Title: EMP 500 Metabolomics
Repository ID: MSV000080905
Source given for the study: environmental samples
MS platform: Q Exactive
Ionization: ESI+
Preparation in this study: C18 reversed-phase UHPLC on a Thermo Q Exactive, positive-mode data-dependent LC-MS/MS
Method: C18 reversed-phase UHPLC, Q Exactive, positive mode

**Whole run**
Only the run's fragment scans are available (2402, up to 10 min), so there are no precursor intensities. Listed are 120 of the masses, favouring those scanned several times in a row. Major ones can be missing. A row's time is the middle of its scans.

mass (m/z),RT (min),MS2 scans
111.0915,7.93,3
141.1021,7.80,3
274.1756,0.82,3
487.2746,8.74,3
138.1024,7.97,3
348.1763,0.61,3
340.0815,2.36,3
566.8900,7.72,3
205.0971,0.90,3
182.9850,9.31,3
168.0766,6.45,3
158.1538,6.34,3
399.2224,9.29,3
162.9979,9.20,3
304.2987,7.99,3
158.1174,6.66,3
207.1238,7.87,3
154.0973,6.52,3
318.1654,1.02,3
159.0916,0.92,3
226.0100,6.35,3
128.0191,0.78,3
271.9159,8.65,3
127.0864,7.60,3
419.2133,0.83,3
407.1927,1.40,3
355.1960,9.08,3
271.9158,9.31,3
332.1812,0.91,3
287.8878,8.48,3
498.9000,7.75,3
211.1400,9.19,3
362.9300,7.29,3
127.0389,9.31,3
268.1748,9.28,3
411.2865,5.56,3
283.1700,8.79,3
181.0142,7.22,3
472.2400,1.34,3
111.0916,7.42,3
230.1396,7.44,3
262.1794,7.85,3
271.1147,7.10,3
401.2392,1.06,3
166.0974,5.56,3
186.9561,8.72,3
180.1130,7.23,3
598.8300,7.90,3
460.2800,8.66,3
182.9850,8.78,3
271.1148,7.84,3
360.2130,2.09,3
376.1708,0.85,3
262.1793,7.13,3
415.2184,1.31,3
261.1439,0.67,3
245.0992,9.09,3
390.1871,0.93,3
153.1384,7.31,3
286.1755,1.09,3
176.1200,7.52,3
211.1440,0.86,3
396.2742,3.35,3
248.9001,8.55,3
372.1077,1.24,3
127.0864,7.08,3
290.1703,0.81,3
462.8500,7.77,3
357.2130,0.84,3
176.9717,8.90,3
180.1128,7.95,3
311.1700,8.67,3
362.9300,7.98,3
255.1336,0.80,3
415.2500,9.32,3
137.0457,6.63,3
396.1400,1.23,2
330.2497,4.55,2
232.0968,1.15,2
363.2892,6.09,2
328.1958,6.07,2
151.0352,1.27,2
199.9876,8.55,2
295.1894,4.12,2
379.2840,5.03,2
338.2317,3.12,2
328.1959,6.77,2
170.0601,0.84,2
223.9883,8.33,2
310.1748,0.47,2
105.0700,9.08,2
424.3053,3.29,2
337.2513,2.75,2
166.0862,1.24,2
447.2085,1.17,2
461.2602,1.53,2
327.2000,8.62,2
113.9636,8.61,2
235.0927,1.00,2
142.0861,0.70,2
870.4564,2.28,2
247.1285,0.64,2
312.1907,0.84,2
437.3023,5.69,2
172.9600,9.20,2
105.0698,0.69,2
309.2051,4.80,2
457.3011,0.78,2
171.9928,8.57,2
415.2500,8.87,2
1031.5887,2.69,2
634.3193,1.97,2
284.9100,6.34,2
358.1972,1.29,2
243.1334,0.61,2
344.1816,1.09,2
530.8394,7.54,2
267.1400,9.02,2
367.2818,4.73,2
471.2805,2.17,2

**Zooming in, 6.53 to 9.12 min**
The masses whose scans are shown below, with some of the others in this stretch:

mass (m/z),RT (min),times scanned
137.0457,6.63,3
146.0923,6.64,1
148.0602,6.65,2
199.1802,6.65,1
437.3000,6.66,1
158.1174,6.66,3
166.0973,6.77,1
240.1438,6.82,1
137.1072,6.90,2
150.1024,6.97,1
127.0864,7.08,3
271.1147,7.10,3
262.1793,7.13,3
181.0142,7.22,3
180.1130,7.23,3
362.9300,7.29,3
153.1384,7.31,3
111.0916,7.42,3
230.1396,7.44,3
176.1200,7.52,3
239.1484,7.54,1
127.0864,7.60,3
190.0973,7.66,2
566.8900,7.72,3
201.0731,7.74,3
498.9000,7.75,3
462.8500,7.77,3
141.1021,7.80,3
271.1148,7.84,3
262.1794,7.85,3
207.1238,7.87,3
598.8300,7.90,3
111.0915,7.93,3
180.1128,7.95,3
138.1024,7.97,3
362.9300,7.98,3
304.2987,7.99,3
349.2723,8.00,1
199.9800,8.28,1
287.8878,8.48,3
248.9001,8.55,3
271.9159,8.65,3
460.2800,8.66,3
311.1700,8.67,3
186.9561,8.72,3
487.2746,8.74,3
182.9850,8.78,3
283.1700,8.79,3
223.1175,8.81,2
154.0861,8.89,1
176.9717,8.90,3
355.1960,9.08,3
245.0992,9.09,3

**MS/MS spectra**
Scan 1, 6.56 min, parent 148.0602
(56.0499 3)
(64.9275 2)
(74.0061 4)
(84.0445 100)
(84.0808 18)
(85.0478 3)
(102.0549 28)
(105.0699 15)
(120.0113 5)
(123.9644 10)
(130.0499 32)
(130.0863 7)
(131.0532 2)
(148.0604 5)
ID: [M+H]+, C5H9NO4, NC(CCC(=O)O)C(=O)O, glutamic acid [level 2] Regioisomers cannot be ruled out by MS2. Compound class: Organic acids and derivatives > Carboxylic acids and derivatives.
Assigned peaks: m/z 56.0499 C3H6N+ (C2H4O4 lost); m/z 84.0445 C4H6NO+ (CH2O2 + H2O lost); m/z 102.0549 C4H8NO2+ (CH2O2 lost); m/z 130.0499 C5H8NO3+ (H2O lost); m/z 148.0604 precursor

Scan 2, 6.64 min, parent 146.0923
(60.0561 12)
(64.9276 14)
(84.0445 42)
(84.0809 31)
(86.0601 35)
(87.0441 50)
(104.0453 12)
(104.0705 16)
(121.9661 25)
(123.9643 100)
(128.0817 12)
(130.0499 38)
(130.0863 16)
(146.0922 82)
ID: Likely formula C5H11N3O2 ([M+H]+, ion C5H12N3O2+).

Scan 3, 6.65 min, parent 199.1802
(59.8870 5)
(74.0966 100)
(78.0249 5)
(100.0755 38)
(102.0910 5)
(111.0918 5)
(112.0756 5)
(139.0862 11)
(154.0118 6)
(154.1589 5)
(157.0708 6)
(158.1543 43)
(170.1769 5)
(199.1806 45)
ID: Ion formula C11H23N2O+; adduct and structure open. (p = 0.98).
Assigned peaks: m/z 74.0966 C4H12N+; m/z 100.0755 C5H10NO+ (C6H13N lost); m/z 102.0910 C5H12NO+ (C6H11N lost); m/z 111.0918 C6H11N2+ (C5H12O lost); m/z 112.0756 C6H10NO+ (C5H13N lost); m/z 154.1589 C10H20N+ (CH3NO lost); m/z 158.1543 C9H20NO+ (C2H3N lost); m/z 199.1806 precursor

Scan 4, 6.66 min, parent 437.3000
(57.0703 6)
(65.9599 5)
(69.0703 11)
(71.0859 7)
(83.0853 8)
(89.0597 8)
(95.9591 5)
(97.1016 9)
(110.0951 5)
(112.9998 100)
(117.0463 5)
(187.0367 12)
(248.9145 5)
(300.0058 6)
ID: Ranked ion formulas (unconfirmed): C22H46O6P+ 0.12. Low-mass fragments fit 97.1016 C7H13+, 89.0597 C4H9O2+, 83.0853 C6H11+, 71.0859 C5H11+, 69.0703 C5H9+, 57.0703 C4H9+.

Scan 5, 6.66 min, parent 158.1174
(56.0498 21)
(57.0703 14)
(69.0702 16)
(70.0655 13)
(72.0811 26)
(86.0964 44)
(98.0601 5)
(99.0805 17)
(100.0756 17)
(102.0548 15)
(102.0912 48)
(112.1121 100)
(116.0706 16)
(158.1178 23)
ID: Likely formula C8H15NO2 ([M+H]+, ion C8H16NO2+). (p = 0.89).
Assigned peaks: m/z 56.0498 C3H6N+; m/z 57.0703 C4H9+; m/z 69.0702 C5H9+ (C3H7NO2 lost); m/z 70.0655 C4H8N+ (C4H8O2 lost); m/z 72.0811 C4H10N+ (C4H6O2 lost); m/z 86.0964 C5H12N+ (C3H4O2 lost); m/z 98.0601 C5H8NO+ (C3H8O lost); m/z 99.0805 C6H11O+ (C2H5NO lost); m/z 100.0756 C5H10NO+ (C3H6O lost); m/z 102.0548 C4H8NO2+ (C4H8 lost); m/z 102.0912 C5H12NO+ (C3H4O lost); m/z 112.1121 C7H14N+ (CH2O2 lost); m/z 116.0706 C5H10NO2+ (C3H6 lost); m/z 158.1178 precursor

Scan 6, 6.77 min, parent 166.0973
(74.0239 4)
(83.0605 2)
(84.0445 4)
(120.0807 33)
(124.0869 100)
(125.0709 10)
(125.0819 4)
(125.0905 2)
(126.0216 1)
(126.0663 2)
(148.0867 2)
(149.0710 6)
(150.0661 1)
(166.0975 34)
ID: Ion formula C8H12N3O+; adduct and structure open. (p = 0.99).
Assigned peaks: m/z 124.0869 C6H10N3+ (C2H2O lost); m/z 125.0709 C6H9N2O+ (C2H3N lost); m/z 149.0710 C8H9N2O+ (NH3 lost); m/z 166.0975 precursor

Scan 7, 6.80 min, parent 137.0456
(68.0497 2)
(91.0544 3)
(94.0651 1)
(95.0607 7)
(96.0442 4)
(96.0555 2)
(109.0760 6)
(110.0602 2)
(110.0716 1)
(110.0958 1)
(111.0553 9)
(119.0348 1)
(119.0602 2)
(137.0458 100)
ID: Tentative composition C5H5N4O+.

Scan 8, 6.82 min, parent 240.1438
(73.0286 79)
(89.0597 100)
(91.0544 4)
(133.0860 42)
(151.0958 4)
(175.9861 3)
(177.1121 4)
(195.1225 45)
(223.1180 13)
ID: Ion formula C9H22NO6+; adduct and structure open. (p = 1.00). Likely class: Carboxylic acids and derivatives.
Assigned peaks: m/z 73.0286 C3H5O2+; m/z 89.0597 C4H9O2+; m/z 133.0860 C6H13O3+; m/z 151.0958 C6H15O4+ (C3H7NO2 lost); m/z 177.1121 C8H17O4+ (CH5NO2 lost); m/z 195.1225 C8H19O5+ (CH3NO lost); m/z 223.1180 C9H19O6+ (NH3 lost)

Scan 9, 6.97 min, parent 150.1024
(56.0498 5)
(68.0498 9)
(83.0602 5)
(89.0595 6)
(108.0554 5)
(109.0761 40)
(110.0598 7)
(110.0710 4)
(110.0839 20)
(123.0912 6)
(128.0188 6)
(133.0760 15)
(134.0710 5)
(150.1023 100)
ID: Ion formula C8H12N3+; adduct and structure open. (p = 0.99).
Assigned peaks: m/z 56.0498 C3H6N+ (C5H6N2 lost); m/z 68.0498 C4H6N+ (C4H6N2 lost); m/z 83.0602 C4H7N2+ (C4H5N lost); m/z 108.0554 C5H6N3+ (C3H6 lost); m/z 109.0761 C6H9N2+ (C2H3N lost); m/z 110.0710 C5H8N3+ (C3H4 lost); m/z 123.0912 C7H11N2+ (HCN lost); m/z 133.0760 C8H9N2+ (NH3 lost); m/z 134.0710 C7H8N3+ (CH4 lost); m/z 150.1023 precursor

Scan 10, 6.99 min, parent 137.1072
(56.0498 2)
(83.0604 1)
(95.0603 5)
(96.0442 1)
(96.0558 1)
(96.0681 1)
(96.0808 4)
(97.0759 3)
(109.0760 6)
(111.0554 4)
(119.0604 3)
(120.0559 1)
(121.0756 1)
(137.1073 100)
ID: Ion formula C8H13N2+; adduct and structure open. (p = 1.00).
Assigned peaks: m/z 56.0498 C3H6N+ (C5H7N lost); m/z 83.0604 C4H7N2+ (C4H6 lost); m/z 95.0603 C5H7N2+ (C3H6 lost); m/z 96.0808 C6H10N+ (C2H3N lost); m/z 97.0759 C5H9N2+ (C3H4 lost); m/z 109.0760 C6H9N2+ (C2H4 lost); m/z 121.0756 C7H9N2+ (CH4 lost); m/z 137.1073 precursor

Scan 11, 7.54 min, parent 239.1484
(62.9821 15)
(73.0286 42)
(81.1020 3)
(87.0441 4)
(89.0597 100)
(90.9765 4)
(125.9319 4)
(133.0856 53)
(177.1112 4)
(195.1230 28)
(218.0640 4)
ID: [M+H]+ of C10H22O6, probably pentaethylene glycol, OCCOCCOCCOCCOCCO. (p = 0.87). Likely class: Organooxygen compounds.
Assigned peaks: m/z 73.0286 C3H5O2+; m/z 87.0441 C4H7O2+; m/z 89.0597 C4H9O2+ from *CCOCCO; m/z 133.0856 C6H13O3+ from *CCOCCOCCO; m/z 177.1112 C8H17O4+ from *CCOCCOCCOCCO; m/z 195.1230 C8H19O5+ (C2H4O lost)
Structure candidates for C10H22O6 [M+H]+, most likely first: pentaethylene glycol, OCCOCCOCCOCCOCCO 0.87; none of these 0.13

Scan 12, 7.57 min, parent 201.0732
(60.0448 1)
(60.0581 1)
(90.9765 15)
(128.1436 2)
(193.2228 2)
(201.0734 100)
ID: Tentative composition C7H14NaO5+. This scan alone may not settle the call.

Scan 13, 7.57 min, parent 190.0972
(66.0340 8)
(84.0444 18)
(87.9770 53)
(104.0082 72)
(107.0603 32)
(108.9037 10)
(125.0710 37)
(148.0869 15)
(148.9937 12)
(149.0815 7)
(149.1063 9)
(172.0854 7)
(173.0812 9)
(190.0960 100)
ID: Tentative composition C10H12N3O+.

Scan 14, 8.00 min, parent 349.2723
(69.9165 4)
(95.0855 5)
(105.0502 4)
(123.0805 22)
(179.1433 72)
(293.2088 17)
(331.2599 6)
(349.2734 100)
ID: [M+H]+ of C22H36O3; a weak lead is 12,15-Epoxy-13,14-dimethyleicosa-10,12,14-trienoic acid, CCCCCc1oc(C=CCCCCCCCCC(=O)O)c(C)c1C or something close to it. (p = 0.51).
Assigned peaks: m/z 95.0855 C7H11+; m/z 123.0805 C8H11O+; m/z 179.1433 C12H19O+; m/z 349.2734 precursor
Structure candidates for C22H36O3 [M+H]+, most likely first: 12,15-Epoxy-13,14-dimethyleicosa-10,12,14-trienoic acid, CCCCCc1oc(C=CCCCCCCCCC(=O)O)c(C)c1C 0.38; none of these 0.62

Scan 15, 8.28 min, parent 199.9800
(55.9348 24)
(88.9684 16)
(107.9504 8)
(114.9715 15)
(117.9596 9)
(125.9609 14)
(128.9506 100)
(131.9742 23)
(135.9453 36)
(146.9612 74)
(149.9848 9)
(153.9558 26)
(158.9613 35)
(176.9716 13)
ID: Reads as inorganic or metal-containing ion. (p = 0.80)

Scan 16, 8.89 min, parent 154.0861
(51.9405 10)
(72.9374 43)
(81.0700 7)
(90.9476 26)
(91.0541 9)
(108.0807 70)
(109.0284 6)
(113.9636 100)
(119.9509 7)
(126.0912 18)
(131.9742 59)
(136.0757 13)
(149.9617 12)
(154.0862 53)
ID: Ion formula C8H12NO2+; adduct and structure open. Another ion of the same compound would help confirm this. Much of the strong signal is not assigned to this ion.

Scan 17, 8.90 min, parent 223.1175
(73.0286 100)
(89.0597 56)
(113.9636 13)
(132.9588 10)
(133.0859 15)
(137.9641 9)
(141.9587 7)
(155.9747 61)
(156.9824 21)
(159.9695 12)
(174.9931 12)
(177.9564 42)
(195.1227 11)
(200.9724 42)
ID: [M+H]+ of C9H18O6; a weak lead is 2-[2-[2-(2-hydroxyethoxy)ethoxy]ethoxy]ethyl formate, O=COCCOCCOCCOCCO or something close to it. Much of the strong signal is not assigned to this ion.

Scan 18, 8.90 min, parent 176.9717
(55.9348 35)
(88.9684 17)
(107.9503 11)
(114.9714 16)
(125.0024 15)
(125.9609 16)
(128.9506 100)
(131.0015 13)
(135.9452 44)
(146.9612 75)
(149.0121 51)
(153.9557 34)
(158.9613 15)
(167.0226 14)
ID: Reads as inorganic or metal-containing ion. (p = 0.80)

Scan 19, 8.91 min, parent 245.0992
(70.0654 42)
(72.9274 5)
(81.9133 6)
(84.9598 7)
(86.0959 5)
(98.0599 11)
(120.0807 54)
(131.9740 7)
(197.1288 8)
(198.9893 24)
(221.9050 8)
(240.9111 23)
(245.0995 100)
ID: Reads as inorganic or metal-containing ion. This scan alone may not settle the call. (p = 0.78)

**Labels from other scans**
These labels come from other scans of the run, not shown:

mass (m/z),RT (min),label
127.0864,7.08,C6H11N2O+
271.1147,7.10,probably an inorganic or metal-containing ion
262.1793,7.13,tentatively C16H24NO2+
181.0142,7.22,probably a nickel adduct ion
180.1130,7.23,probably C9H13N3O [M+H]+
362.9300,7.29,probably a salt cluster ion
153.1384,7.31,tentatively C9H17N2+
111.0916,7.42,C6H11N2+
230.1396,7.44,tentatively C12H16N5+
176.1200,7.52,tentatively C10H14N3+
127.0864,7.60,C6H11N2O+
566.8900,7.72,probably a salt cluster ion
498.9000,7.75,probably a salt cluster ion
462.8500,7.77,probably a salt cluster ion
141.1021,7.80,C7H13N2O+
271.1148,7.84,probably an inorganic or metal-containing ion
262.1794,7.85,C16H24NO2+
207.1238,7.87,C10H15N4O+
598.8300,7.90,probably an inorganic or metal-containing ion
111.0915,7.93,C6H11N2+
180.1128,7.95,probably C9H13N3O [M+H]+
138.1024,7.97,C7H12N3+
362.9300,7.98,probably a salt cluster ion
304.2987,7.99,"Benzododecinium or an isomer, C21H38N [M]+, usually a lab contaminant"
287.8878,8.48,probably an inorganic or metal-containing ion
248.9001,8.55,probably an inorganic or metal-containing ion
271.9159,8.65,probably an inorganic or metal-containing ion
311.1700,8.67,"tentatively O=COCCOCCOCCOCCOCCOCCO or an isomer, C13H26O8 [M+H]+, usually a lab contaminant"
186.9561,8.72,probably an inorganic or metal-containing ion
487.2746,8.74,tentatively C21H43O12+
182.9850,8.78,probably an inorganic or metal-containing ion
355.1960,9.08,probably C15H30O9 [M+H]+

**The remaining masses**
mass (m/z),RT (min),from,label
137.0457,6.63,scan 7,tentatively C5H5N4O+
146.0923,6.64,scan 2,probably C5H11N3O2 [M+H]+
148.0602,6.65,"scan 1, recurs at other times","putatively glutamic acid, C5H9NO4 [M+H]+ (perhaps background, or a peak's tail)"
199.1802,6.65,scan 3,C11H23N2O+
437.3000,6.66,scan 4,unassigned
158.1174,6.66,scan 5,probably C8H15NO2 [M+H]+
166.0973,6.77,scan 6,C8H12N3O+
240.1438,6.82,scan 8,C9H22NO6+
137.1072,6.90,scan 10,C8H13N2+
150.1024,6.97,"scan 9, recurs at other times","C8H12N3+ (perhaps background, or a peak's tail)"
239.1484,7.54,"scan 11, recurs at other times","likely pentaethylene glycol, C10H22O6 [M+H]+, usually a lab contaminant (perhaps background, or a peak's tail)"
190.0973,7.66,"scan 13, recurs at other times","tentatively C10H12N3O+ (perhaps background, or a peak's tail)"
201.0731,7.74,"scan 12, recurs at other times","tentatively C7H14NaO5+ (perhaps background, or a peak's tail)"
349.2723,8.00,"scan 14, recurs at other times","tentatively 12,15-Epoxy-13,14-dimethyleicosa-10,12,14-trienoic acid or an isomer, C22H36O3 [M+H]+ (perhaps background, or a peak's tail)"
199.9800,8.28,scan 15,probably an inorganic or metal-containing ion
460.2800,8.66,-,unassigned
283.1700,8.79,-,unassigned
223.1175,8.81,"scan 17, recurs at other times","tentatively 2-[2-[2-(2-hydroxyethoxy)ethoxy]ethoxy]ethyl formate or an isomer, C9H18O6 [M+H]+ (the spectrum may be mixed), usually a lab contaminant (perhaps background, or a peak's tail)"
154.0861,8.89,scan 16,probably C8H12NO2+ (the spectrum may be mixed)
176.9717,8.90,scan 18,probably an inorganic or metal-containing ion
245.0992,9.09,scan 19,probably an inorganic or metal-containing ion